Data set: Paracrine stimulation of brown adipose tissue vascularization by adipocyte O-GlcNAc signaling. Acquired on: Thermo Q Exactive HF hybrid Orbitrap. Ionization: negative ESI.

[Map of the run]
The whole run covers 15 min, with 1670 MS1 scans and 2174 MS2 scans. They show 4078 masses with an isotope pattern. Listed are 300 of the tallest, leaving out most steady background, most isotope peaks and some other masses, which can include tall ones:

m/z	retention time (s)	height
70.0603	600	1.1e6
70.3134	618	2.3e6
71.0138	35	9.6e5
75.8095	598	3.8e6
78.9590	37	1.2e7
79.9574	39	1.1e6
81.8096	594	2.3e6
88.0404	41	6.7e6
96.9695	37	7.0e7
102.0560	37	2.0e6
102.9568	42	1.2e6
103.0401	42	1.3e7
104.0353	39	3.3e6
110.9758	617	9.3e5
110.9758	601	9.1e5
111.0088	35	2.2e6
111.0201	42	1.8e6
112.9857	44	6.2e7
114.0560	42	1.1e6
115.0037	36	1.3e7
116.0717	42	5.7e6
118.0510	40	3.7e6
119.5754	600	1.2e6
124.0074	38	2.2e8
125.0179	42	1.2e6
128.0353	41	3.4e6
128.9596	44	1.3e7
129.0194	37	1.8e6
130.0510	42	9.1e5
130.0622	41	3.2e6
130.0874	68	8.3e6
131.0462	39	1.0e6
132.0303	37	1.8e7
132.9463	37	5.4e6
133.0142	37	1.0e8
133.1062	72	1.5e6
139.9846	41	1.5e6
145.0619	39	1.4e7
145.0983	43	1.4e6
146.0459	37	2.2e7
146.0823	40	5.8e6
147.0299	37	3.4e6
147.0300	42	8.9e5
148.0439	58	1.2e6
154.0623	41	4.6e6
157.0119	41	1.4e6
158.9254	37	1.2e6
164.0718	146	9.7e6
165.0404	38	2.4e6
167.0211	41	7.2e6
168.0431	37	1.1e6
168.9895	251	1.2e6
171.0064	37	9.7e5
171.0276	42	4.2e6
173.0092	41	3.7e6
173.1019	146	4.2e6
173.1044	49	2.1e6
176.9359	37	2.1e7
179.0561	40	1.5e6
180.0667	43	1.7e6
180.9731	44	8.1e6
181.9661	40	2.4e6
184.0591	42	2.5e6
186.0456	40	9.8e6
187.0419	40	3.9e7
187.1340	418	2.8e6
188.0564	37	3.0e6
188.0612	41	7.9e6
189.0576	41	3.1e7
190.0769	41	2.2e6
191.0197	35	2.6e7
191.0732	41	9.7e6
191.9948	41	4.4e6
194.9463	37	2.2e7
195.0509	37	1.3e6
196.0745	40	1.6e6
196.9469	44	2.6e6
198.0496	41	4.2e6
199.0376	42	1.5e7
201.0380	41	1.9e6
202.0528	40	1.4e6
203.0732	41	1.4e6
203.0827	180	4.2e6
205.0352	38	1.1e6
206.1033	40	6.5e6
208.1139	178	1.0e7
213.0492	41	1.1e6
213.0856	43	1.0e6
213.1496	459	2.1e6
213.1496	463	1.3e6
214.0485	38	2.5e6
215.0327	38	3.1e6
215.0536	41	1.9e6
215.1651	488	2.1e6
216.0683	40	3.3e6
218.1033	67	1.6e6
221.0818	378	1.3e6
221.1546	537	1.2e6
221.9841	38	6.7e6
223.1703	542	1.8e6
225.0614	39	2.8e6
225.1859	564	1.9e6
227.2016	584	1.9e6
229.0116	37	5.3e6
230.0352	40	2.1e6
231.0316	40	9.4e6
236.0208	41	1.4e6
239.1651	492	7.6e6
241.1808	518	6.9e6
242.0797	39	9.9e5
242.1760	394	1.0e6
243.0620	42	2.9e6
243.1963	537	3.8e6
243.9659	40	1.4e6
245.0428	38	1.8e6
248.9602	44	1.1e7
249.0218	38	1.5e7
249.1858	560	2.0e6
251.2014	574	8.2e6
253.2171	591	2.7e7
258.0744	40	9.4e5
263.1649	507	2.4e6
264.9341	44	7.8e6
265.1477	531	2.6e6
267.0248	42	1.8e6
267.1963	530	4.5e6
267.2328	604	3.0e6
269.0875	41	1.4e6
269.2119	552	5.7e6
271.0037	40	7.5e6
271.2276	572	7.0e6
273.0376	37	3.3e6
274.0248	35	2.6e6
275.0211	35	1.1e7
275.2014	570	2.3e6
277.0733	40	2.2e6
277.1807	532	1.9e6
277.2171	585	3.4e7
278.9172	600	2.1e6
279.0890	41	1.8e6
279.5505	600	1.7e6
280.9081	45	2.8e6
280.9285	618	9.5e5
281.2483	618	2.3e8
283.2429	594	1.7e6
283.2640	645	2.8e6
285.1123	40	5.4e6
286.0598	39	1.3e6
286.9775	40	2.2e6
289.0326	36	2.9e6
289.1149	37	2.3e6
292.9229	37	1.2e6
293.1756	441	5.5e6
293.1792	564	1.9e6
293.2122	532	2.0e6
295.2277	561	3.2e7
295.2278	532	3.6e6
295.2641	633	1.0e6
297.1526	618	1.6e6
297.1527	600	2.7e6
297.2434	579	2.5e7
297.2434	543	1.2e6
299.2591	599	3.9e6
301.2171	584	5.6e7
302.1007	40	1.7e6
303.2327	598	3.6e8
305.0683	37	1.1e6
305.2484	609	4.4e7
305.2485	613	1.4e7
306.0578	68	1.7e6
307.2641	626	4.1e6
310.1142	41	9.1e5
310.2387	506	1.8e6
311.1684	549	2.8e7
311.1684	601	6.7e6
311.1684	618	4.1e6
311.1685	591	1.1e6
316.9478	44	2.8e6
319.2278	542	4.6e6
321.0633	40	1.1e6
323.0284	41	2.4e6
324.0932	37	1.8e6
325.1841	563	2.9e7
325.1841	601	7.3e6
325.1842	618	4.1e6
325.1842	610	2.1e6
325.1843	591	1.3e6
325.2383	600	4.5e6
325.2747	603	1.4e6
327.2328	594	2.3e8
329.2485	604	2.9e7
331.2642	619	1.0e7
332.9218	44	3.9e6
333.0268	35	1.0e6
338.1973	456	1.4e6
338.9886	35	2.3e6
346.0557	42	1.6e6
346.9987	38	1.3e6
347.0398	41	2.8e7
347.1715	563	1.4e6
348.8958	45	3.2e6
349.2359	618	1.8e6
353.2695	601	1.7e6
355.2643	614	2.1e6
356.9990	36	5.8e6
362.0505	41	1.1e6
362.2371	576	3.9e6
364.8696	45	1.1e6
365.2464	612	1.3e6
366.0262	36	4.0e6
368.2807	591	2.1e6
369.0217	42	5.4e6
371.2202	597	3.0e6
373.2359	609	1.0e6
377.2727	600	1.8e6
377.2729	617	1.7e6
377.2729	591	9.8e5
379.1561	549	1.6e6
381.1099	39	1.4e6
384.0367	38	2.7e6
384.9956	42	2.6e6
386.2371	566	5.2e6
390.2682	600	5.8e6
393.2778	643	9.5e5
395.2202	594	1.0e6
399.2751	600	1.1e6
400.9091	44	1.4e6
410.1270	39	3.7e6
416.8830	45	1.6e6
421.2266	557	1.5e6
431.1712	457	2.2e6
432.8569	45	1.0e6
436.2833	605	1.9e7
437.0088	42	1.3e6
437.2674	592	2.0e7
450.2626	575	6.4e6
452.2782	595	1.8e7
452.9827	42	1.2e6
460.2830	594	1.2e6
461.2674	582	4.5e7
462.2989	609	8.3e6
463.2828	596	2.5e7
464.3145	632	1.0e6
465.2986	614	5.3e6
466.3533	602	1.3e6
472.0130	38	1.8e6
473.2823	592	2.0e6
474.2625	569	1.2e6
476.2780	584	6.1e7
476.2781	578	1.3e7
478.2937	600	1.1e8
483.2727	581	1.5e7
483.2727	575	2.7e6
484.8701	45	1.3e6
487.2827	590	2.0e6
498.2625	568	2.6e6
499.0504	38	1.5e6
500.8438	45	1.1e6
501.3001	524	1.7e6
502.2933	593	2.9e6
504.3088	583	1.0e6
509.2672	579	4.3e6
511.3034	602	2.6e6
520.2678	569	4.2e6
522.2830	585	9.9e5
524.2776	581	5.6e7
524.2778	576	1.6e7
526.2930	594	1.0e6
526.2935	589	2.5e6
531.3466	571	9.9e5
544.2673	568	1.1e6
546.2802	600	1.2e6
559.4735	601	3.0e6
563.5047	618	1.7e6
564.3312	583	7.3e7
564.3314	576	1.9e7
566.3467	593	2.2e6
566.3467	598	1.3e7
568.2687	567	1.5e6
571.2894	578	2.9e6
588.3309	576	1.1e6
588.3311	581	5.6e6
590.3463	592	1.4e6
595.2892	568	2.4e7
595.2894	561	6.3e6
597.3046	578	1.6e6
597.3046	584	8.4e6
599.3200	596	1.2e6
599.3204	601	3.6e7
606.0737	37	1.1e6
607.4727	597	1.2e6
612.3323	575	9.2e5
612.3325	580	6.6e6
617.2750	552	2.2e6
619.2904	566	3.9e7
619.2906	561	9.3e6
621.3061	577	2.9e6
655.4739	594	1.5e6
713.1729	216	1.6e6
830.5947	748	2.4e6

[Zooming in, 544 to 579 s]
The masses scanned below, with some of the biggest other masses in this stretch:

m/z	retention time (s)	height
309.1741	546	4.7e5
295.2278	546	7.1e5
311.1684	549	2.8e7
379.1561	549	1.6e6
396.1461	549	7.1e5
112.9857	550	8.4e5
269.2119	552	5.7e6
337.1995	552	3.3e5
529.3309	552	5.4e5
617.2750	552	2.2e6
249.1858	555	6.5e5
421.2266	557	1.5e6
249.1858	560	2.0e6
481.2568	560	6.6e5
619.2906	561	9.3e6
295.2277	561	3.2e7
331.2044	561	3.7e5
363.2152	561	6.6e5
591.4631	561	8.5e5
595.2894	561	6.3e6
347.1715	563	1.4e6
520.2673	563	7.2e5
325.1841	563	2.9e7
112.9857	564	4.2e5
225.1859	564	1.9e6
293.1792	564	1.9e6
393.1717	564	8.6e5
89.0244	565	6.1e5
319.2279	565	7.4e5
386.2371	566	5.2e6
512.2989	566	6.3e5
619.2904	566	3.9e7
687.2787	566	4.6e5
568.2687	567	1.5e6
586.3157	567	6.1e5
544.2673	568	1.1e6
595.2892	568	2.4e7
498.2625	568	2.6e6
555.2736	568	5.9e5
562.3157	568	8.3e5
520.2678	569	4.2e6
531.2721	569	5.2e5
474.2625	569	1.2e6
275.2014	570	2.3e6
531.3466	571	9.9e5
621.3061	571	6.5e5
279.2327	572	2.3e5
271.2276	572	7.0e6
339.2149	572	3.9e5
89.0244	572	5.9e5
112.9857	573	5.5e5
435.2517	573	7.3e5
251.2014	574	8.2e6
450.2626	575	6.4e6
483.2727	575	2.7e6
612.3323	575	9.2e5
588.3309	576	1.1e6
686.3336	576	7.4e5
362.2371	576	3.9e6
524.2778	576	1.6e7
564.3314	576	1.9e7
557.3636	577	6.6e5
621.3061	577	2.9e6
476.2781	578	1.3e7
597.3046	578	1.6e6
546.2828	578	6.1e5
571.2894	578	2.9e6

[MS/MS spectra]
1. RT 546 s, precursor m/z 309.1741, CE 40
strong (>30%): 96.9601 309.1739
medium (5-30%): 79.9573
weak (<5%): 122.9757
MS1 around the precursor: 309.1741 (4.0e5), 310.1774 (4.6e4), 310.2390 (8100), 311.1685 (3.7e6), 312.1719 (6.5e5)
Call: Likely C12-ae1s (tentative), CCCCCCCCCCCCOCCOS(=O)(=O)O or a close isomer (C14H30O5S, [M-H]-). (p = 0.81). Likely class: Organic sulfuric acids and derivatives.
Fragment ions: 96.9601 HO4S-; 122.9757 C2H3O4S-; 309.1739 C14H29O5S- precursor

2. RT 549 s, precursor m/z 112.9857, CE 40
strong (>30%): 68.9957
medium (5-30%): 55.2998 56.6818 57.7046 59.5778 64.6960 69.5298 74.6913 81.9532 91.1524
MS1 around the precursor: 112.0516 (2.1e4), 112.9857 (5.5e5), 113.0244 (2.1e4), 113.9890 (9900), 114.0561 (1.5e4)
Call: Tentatively Trifluoroacetic acid, O=C(O)C(F)(F)F or a related isomer (C2HF3O2, [M-H]-).

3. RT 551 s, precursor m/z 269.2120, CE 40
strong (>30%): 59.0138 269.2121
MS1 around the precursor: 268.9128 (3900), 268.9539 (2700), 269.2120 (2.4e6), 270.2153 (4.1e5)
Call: Composition C16H29O3-; not identified further. This scan alone may not settle the call. (p = 0.93).
Fragment ions: 59.0138 C2H3O2-; 269.2121 C16H29O3- precursor

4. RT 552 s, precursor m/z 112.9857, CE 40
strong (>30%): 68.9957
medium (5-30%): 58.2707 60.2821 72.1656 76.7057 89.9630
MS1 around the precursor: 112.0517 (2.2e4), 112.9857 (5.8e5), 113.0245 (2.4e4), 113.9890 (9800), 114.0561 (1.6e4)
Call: Likely Trifluoroacetic acid, O=C(O)C(F)(F)F (C2HF3O2, [M-H]-). (p = 0.78). Likely class: Carboxylic acids and derivatives. This scan alone may not settle the call.
Ranked candidates for C2HF3O2 [M-H]-: Trifluoroacetic acid, O=C(O)C(F)(F)F, p=0.78; other, p=0.22
Fragment ions: 68.9957 CF3- (loss of CO2)

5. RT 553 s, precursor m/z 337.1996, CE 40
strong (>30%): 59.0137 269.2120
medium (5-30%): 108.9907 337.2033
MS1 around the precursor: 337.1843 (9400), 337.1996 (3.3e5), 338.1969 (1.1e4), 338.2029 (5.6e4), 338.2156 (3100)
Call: Best ion formula, uncertain: C17H30NaO5-. Another ion of the same compound would help confirm this. (p = 0.89).
Fragment ions: 59.0137 C2H3O2-; 108.9907 C3H2NaO3-; 269.2120 C16H29O3- (loss of CHNaO2); 337.2033 C17H30NaO5- precursor

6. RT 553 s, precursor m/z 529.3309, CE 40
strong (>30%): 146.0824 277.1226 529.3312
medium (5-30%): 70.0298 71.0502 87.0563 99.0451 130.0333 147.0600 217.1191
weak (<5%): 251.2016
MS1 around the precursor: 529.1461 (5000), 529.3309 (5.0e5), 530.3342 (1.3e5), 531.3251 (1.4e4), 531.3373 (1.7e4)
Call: Ranked ion formulas (unconfirmed): C27H49N2O6S- 0.58. If right, neutral C27H50N2O6S, [M-H]-. Under C27H49N2O6S-: assigned ions: 217.1191 C9H17N2O4-, 147.0600 C5H11N2OS-, 146.0824 C6H12NO3-, 130.0333 C5H8NOS-, 99.0451 C5H7O2-, 87.0563 C3H7N2O-, 71.0502 C4H7O-, 70.0298 C3H4NO-.

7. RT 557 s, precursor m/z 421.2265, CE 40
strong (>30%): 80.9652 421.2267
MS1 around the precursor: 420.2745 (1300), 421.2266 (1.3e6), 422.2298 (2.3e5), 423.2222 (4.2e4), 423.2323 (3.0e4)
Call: Tentatively Docusate, CCCCC(CC)COC(=O)CC(C(=O)OCC(CC)CCCC)S(=O)(=O)O (C20H38O7S, [M-H]-). (p = 0.53). Likely class: Fatty Acyls. This scan alone may not settle the call.
Ranked candidates for C20H38O7S [M-H]-: Docusate, CCCCC(CC)COC(=O)CC(C(=O)OCC(CC)CCCC)S(=O)(=O)O, p=0.53; 1,4-dioctoxy-1,4-dioxobutane-2-sulfonic acid, CCCCCCCCOC(=O)CC(C(=O)OCCCCCCCC)S(=O)(=O)O, p=0.10; other, p=0.37
Fragment ions: 80.9652 HO3S-; 421.2267 C20H37O7S- precursor

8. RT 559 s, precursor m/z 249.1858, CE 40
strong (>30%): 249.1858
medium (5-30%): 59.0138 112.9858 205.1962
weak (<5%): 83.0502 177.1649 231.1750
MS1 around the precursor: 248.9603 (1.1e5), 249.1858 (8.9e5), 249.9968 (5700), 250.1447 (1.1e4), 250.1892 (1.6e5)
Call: Tentatively the lipid FA 16:3 (C16H26O2, [M-H]-). (p = 0.60).
Fragment ions: 59.0138 C2H3O2-; 83.0502 C5H7O-; 177.1649 C13H21- (loss of C3H4O2); 205.1962 C15H25- (loss of CO2); 231.1750 C16H23O- (loss of H2O); 249.1858 C16H25O2- precursor

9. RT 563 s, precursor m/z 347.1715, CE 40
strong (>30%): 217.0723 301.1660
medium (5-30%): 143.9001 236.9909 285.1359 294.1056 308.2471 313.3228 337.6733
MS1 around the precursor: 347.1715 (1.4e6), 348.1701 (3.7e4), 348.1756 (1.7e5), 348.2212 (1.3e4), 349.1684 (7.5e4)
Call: Best ion formula, uncertain: C16H27O8-. This scan alone may not settle the call. (p = 0.88).
Fragment ions: 217.0723 C9H13O6-; 301.1660 C15H25O6- (loss of CH2O2)

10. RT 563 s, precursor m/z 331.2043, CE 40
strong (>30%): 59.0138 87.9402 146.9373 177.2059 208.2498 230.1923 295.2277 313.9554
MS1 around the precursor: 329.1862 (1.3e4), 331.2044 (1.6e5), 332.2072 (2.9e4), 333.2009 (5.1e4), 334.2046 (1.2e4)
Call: Best ion formula, uncertain: C18H32ClO3-. Some main peaks are unassigned, so the spectrum may be mixed.

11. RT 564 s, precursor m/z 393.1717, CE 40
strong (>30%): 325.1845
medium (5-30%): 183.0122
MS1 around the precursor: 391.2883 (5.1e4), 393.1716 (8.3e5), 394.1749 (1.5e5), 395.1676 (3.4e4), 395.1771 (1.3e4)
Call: Tentatively 4-dodecan-6-ylbenzenesulfonic acid, CCCCCCC(CCCCC)c1ccc(S(=O)(=O)O)cc1 or a related isomer (C18H30O3S, [M-H+HCOONa]-). (p = 0.51). Likely class: Benzene and substituted derivatives. Another ion of the same compound would help confirm this.
Fragment ions: 183.0122 C8H7O3S-; 325.1845 C18H29O3S- (loss of CHNaO2)

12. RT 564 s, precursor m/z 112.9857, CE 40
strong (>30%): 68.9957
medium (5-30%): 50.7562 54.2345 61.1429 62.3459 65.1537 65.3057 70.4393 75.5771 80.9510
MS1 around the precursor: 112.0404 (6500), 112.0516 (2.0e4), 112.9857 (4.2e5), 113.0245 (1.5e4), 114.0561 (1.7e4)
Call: Composition C2F3O2-; not identified further. This scan alone may not settle the call. Some main peaks are unassigned, so the spectrum may be mixed.

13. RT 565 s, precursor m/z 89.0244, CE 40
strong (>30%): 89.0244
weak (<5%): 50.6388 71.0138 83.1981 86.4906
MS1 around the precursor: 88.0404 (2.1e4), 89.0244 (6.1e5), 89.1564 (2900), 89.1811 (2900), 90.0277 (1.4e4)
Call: Composition C3H5O3-; not identified further. This scan alone may not settle the call.

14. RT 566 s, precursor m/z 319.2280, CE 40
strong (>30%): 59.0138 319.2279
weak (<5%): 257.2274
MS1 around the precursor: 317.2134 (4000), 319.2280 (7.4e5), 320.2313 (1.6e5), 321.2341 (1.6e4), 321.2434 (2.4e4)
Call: Tentatively the lipid FA 20:4;O (C20H32O3, [M-H]-). (p = 0.66).
Fragment ions: 59.0138 C2H3O2-; 319.2279 C20H31O3- precursor

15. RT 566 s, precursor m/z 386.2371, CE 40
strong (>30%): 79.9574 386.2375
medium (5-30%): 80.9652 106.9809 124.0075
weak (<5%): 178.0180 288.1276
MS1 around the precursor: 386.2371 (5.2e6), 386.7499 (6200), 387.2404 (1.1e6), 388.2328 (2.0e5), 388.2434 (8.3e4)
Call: Tentatively the lipid FA 18:2 amide of taurine (C20H37NO4S, [M-H]-). (p = 0.61).
Fragment ions: 80.9652 HO3S-; 106.9809 C2H3O3S-; 124.0075 C2H6NO3S-; 386.2375 C20H36NO4S- precursor

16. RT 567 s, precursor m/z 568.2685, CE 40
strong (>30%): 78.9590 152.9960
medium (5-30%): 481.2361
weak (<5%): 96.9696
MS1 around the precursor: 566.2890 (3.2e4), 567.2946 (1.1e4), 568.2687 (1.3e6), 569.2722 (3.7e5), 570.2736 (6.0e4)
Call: Tentatively the lipid LPS 22:6 (C28H44NO9P, [M-H]-). (p = 0.55).
Fragment ions: 78.9590 O3P-; 96.9696 H2O4P-; 152.9960 C3H6O5P-; 481.2361 C25H38O7P- (loss of C3H5NO2)

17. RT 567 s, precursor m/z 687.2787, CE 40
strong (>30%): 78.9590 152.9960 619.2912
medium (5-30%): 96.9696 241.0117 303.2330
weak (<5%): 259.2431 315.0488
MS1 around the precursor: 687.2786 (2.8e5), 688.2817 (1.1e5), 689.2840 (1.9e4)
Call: Tentatively the lipid LPI 20:4 (C29H49O12P, [M-H+HCOONa]-). Another ion of the same compound would help confirm this. (p = 0.58).
Fragment ions: 78.9590 O3P-; 96.9696 H2O4P-; 303.2330 C20H31O2-; 619.2912 C29H48O12P- (loss of CHNaO2)

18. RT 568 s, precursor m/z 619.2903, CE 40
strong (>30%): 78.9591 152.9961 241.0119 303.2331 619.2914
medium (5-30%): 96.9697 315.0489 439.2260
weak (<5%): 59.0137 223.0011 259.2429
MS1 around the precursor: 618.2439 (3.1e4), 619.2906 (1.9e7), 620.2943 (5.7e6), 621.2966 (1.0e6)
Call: Elutes with scan 17, and together they fit one molecule, C29H49O12P, as [M-H+HCOONa]- there and [M-H]- here. lysophosphatidylinositol; LPI 20:4; C29H49O12P; [M-H]-. The chain is known only by its carbons and double bonds.
Fragment ions: 59.0137 C2H3O2-; 78.9591 O3P-; 96.9697 H2O4P-; 152.9961 C3H6O5P-; 241.0119 C6H10O8P-; 259.2429 C19H31-; 303.2331 C20H31O2-; 315.0489 C9H16O10P-; 439.2260 C23H36O6P-; 619.2914 C29H48O12P- precursor

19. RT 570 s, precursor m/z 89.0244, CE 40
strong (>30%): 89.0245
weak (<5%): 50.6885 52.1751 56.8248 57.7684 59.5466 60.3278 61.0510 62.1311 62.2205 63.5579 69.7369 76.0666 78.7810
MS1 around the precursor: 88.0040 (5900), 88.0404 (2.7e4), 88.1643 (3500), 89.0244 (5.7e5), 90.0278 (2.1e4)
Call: Composition C3H5O3-; not identified further. This scan alone may not settle the call.

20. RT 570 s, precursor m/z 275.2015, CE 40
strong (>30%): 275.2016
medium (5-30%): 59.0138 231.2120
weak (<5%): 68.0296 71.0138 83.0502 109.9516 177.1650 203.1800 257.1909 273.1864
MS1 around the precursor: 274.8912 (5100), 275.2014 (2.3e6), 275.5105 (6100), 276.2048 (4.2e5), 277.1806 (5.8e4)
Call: Tentatively the lipid FA 18:4 (C18H28O2, [M-H]-). (p = 0.57).
Fragment ions: 59.0138 C2H3O2-; 71.0138 C3H3O2-; 83.0502 C5H7O-; 177.1650 C13H21- (loss of C5H6O2); 203.1800 C15H23- (loss of C3H4O2); 231.2120 C17H27- (loss of CO2); 257.1909 C18H25O- (loss of H2O); 275.2016 C18H27O2- precursor

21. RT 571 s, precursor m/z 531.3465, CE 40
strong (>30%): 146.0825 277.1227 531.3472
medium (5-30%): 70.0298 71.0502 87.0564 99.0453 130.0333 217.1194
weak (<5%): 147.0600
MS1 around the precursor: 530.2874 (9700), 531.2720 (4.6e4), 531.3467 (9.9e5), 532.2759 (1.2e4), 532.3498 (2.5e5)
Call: Ranked ion formulas (unconfirmed): C27H51N2O6S- 0.62. If right, neutral C27H52N2O6S, [M-H]-. Under C27H51N2O6S-: fragments: 217.1194 C9H17N2O4-, 147.0600 C5H11N2OS-, 146.0825 C6H12NO3-, 130.0333 C5H8NOS-, 99.0453 C5H7O2-, 87.0564 C3H7N2O-, 71.0502 C4H7O-, 70.0298 C3H4NO-.

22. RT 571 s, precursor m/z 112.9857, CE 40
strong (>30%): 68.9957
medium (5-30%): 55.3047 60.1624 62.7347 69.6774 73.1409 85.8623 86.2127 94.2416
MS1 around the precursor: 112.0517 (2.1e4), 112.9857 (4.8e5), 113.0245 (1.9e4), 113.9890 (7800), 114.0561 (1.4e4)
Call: Composition C2F3O2-; not identified further. This scan alone may not settle the call.

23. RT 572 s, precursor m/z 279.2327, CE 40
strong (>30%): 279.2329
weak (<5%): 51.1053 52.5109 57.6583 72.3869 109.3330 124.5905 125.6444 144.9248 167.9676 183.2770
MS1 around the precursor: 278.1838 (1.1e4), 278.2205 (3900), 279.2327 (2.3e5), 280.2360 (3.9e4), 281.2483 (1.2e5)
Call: Best ion formula, uncertain: C18H31O2-. This scan alone may not settle the call.

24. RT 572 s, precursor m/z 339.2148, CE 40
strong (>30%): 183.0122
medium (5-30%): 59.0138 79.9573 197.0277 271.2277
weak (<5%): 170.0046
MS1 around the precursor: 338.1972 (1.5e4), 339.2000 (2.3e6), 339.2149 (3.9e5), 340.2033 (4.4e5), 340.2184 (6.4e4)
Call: Composition C17H32NaO5-; not identified further. Another ion of the same compound would help confirm this. The spectrum may be mixed.

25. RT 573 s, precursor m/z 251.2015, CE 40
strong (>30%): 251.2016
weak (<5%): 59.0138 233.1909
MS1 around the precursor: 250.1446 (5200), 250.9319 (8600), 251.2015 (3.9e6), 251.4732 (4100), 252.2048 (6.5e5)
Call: Tentatively the lipid FA 16:2 (C16H28O2, [M-H]-). (p = 0.55).
Fragment ions: 59.0138 C2H3O2-; 233.1909 C16H25O- (loss of H2O); 251.2016 C16H27O2- precursor

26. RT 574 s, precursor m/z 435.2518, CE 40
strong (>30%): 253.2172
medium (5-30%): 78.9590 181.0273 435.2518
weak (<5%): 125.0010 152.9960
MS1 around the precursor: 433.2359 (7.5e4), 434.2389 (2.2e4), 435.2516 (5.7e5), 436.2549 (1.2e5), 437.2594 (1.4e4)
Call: Likely formula C21H41O7P ([M-H]-, ion C21H40O7P-). (p = 0.99). Likely class: Glycerophospholipids.
Ranked candidates for C21H41O7P [M-H]-: CCCCCCC=CCCCCCCCC(=O)OCC(O)COP(=O)(O)OCC (in silico), p=0.13; CCCCCCC=CCCCCCCCC(=O)OC(CO)COP(=O)(O)OCC (in silico), p=0.04; other, p=0.83
Fragment ions: 78.9590 O3P-; 152.9960 C3H6O5P-; 181.0273 C5H10O5P-; 253.2172 C16H29O2-; 435.2518 C21H40O7P- precursor

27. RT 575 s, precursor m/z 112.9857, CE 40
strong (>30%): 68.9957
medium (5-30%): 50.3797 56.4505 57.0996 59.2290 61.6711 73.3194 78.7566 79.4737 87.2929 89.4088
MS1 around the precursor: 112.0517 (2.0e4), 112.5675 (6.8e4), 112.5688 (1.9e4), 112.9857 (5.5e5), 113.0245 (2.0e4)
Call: Composition C2F3O2-; not identified further. This scan alone may not settle the call. Some main peaks are unassigned, so the spectrum may be mixed.

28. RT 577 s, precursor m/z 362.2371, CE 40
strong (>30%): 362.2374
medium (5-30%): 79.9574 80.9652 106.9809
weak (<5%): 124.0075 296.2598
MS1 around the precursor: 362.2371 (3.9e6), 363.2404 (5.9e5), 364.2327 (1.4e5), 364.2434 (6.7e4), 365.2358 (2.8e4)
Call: Likely Tau-C16:0, CCCCCCCCCCCCCCCC(=O)NCCS(=O)(=O)O or a close isomer (C18H37NO4S, [M-H]-). (p = 0.81). Likely class: Fatty Acyls.
Fragment ions: 80.9652 HO3S-; 106.9809 C2H3O3S-; 124.0075 C2H6NO3S-; 296.2598 C18H34NO2- (loss of H2O2S); 362.2374 C18H36NO4S- precursor

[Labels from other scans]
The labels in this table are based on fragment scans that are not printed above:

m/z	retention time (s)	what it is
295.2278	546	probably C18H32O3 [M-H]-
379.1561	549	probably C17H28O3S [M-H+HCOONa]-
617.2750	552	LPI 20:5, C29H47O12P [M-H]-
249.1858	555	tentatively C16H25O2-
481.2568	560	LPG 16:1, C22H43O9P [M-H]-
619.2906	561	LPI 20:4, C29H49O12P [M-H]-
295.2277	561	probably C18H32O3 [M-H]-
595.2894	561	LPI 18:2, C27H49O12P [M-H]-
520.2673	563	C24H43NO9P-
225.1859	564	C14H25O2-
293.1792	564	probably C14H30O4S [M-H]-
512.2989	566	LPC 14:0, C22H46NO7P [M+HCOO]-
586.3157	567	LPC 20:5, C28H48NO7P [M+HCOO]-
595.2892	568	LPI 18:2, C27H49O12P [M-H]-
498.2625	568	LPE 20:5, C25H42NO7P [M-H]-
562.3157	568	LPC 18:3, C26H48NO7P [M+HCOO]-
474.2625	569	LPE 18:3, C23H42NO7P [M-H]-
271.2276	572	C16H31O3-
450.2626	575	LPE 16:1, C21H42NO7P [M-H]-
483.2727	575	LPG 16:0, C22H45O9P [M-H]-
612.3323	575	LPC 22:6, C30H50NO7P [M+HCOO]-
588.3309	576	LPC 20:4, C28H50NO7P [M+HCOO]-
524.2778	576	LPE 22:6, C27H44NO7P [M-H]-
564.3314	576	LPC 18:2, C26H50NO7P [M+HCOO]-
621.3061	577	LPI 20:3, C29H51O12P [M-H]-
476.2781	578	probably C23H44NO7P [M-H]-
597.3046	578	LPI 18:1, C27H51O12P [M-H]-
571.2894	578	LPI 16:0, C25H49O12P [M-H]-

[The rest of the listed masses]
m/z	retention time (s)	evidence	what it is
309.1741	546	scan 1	likely C12-ae1s (tentative) or an isomer, C14H30O5S [M-H]-, usually a lab contaminant
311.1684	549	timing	probably [M-H]- of the molecule that gives 379.1561 (C17H28O3S)
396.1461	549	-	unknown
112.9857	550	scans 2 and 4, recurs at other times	likely Trifluoroacetic acid, C2HF3O2 [M-H]-, usually a lab contaminant (perhaps background, or a peak's tail)
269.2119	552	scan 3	probably C16H29O3-
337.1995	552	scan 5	tentatively C17H30NaO5-
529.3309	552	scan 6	unknown
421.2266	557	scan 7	tentatively Docusate, C20H38O7S [M-H]-, usually a lab contaminant
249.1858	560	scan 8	tentatively FA 16:3, C16H26O2 [M-H]-
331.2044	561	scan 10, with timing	probably [M+Cl]- of the molecule that gives 295.2277 (C18H32O3)
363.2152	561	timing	probably [M-H+HCOONa]- of the molecule that gives 295.2277 (C18H32O3)
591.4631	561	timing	probably [2M-H]- of the molecule that gives 295.2277 (C18H32O3)
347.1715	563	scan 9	tentatively C16H27O8-
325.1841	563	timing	probably [M-H]- of the molecule that gives 393.1717 (tentatively 4-dodecan-6-ylbenzenesulfonic acid or an isomer), usually a lab contaminant
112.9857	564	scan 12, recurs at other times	probably C2F3O2- (the spectrum may be mixed) (perhaps background, or a peak's tail)
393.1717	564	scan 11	tentatively 4-dodecan-6-ylbenzenesulfonic acid or an isomer, C18H30O3S [M-H+HCOONa]-, usually a lab contaminant
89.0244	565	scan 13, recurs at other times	probably C3H5O3- (perhaps background, or a peak's tail)
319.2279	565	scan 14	tentatively FA 20:4;O, C20H32O3 [M-H]-
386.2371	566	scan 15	tentatively FA 18:2 amide of taurine, C20H37NO4S [M-H]-
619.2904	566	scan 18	LPI 20:4, C29H49O12P [M-H]-
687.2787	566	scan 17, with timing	probably [M-H+HCOONa]- of the molecule that gives 619.2904 (LPI 20:4)
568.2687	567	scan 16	tentatively LPS 22:6, C28H44NO9P [M-H]-
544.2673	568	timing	probably [M+HCOO]- of the molecule that gives 498.2625 (LPE 20:5)
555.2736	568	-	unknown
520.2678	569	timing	probably [M+HCOO]- of the molecule that gives 474.2625 (LPE 18:3)
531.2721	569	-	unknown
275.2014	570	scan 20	tentatively FA 18:4, C18H28O2 [M-H]-
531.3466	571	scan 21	unknown
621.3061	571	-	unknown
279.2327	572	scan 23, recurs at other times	tentatively C18H31O2- (perhaps background, or a peak's tail)
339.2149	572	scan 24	probably C17H32NaO5- (the spectrum may be mixed)
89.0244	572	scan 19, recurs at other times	probably C3H5O3- (perhaps background, or a peak's tail)
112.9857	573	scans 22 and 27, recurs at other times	probably C2F3O2- (perhaps background, or a peak's tail)
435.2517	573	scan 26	probably C21H41O7P [M-H]-
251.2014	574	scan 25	tentatively FA 16:2, C16H28O2 [M-H]-
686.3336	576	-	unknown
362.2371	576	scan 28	likely Tau-C16:0 or an isomer, C18H37NO4S [M-H]-
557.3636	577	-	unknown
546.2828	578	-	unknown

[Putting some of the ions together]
- At 549 s, 2 masses probably come from one molecule, C17H28O3S: 379.1561 [M-H+HCOONa]- and 311.1684 [M-H]-.
- At 561 s, 4 masses probably come from one molecule, C18H32O3: 295.2277 [M-H]-, 331.2044 [M+Cl]-, 363.2152 [M-H+HCOONa]- and 591.4631 [2M-H]-.
- At 564 s, 2 masses probably come from one molecule, tentatively 4-dodecan-6-ylbenzenesulfonic acid or an isomer (C18H30O3S), usually a lab contaminant: 393.1717 [M-H+HCOONa]- and 325.1841 [M-H]-.
- At 566 s, 2 masses probably come from one molecule, LPI 20:4 (C29H49O12P): 619.2904 [M-H]- and 687.2787 [M-H+HCOONa]-.
- At 568 s, 2 masses probably come from one molecule, LPE 20:5 (C25H42NO7P): 498.2625 [M-H]- and 544.2673 [M+HCOO]-.
- At 569 s, 2 masses probably come from one molecule, LPE 18:3 (C23H42NO7P): 474.2625 [M-H]- and 520.2678 [M+HCOO]-.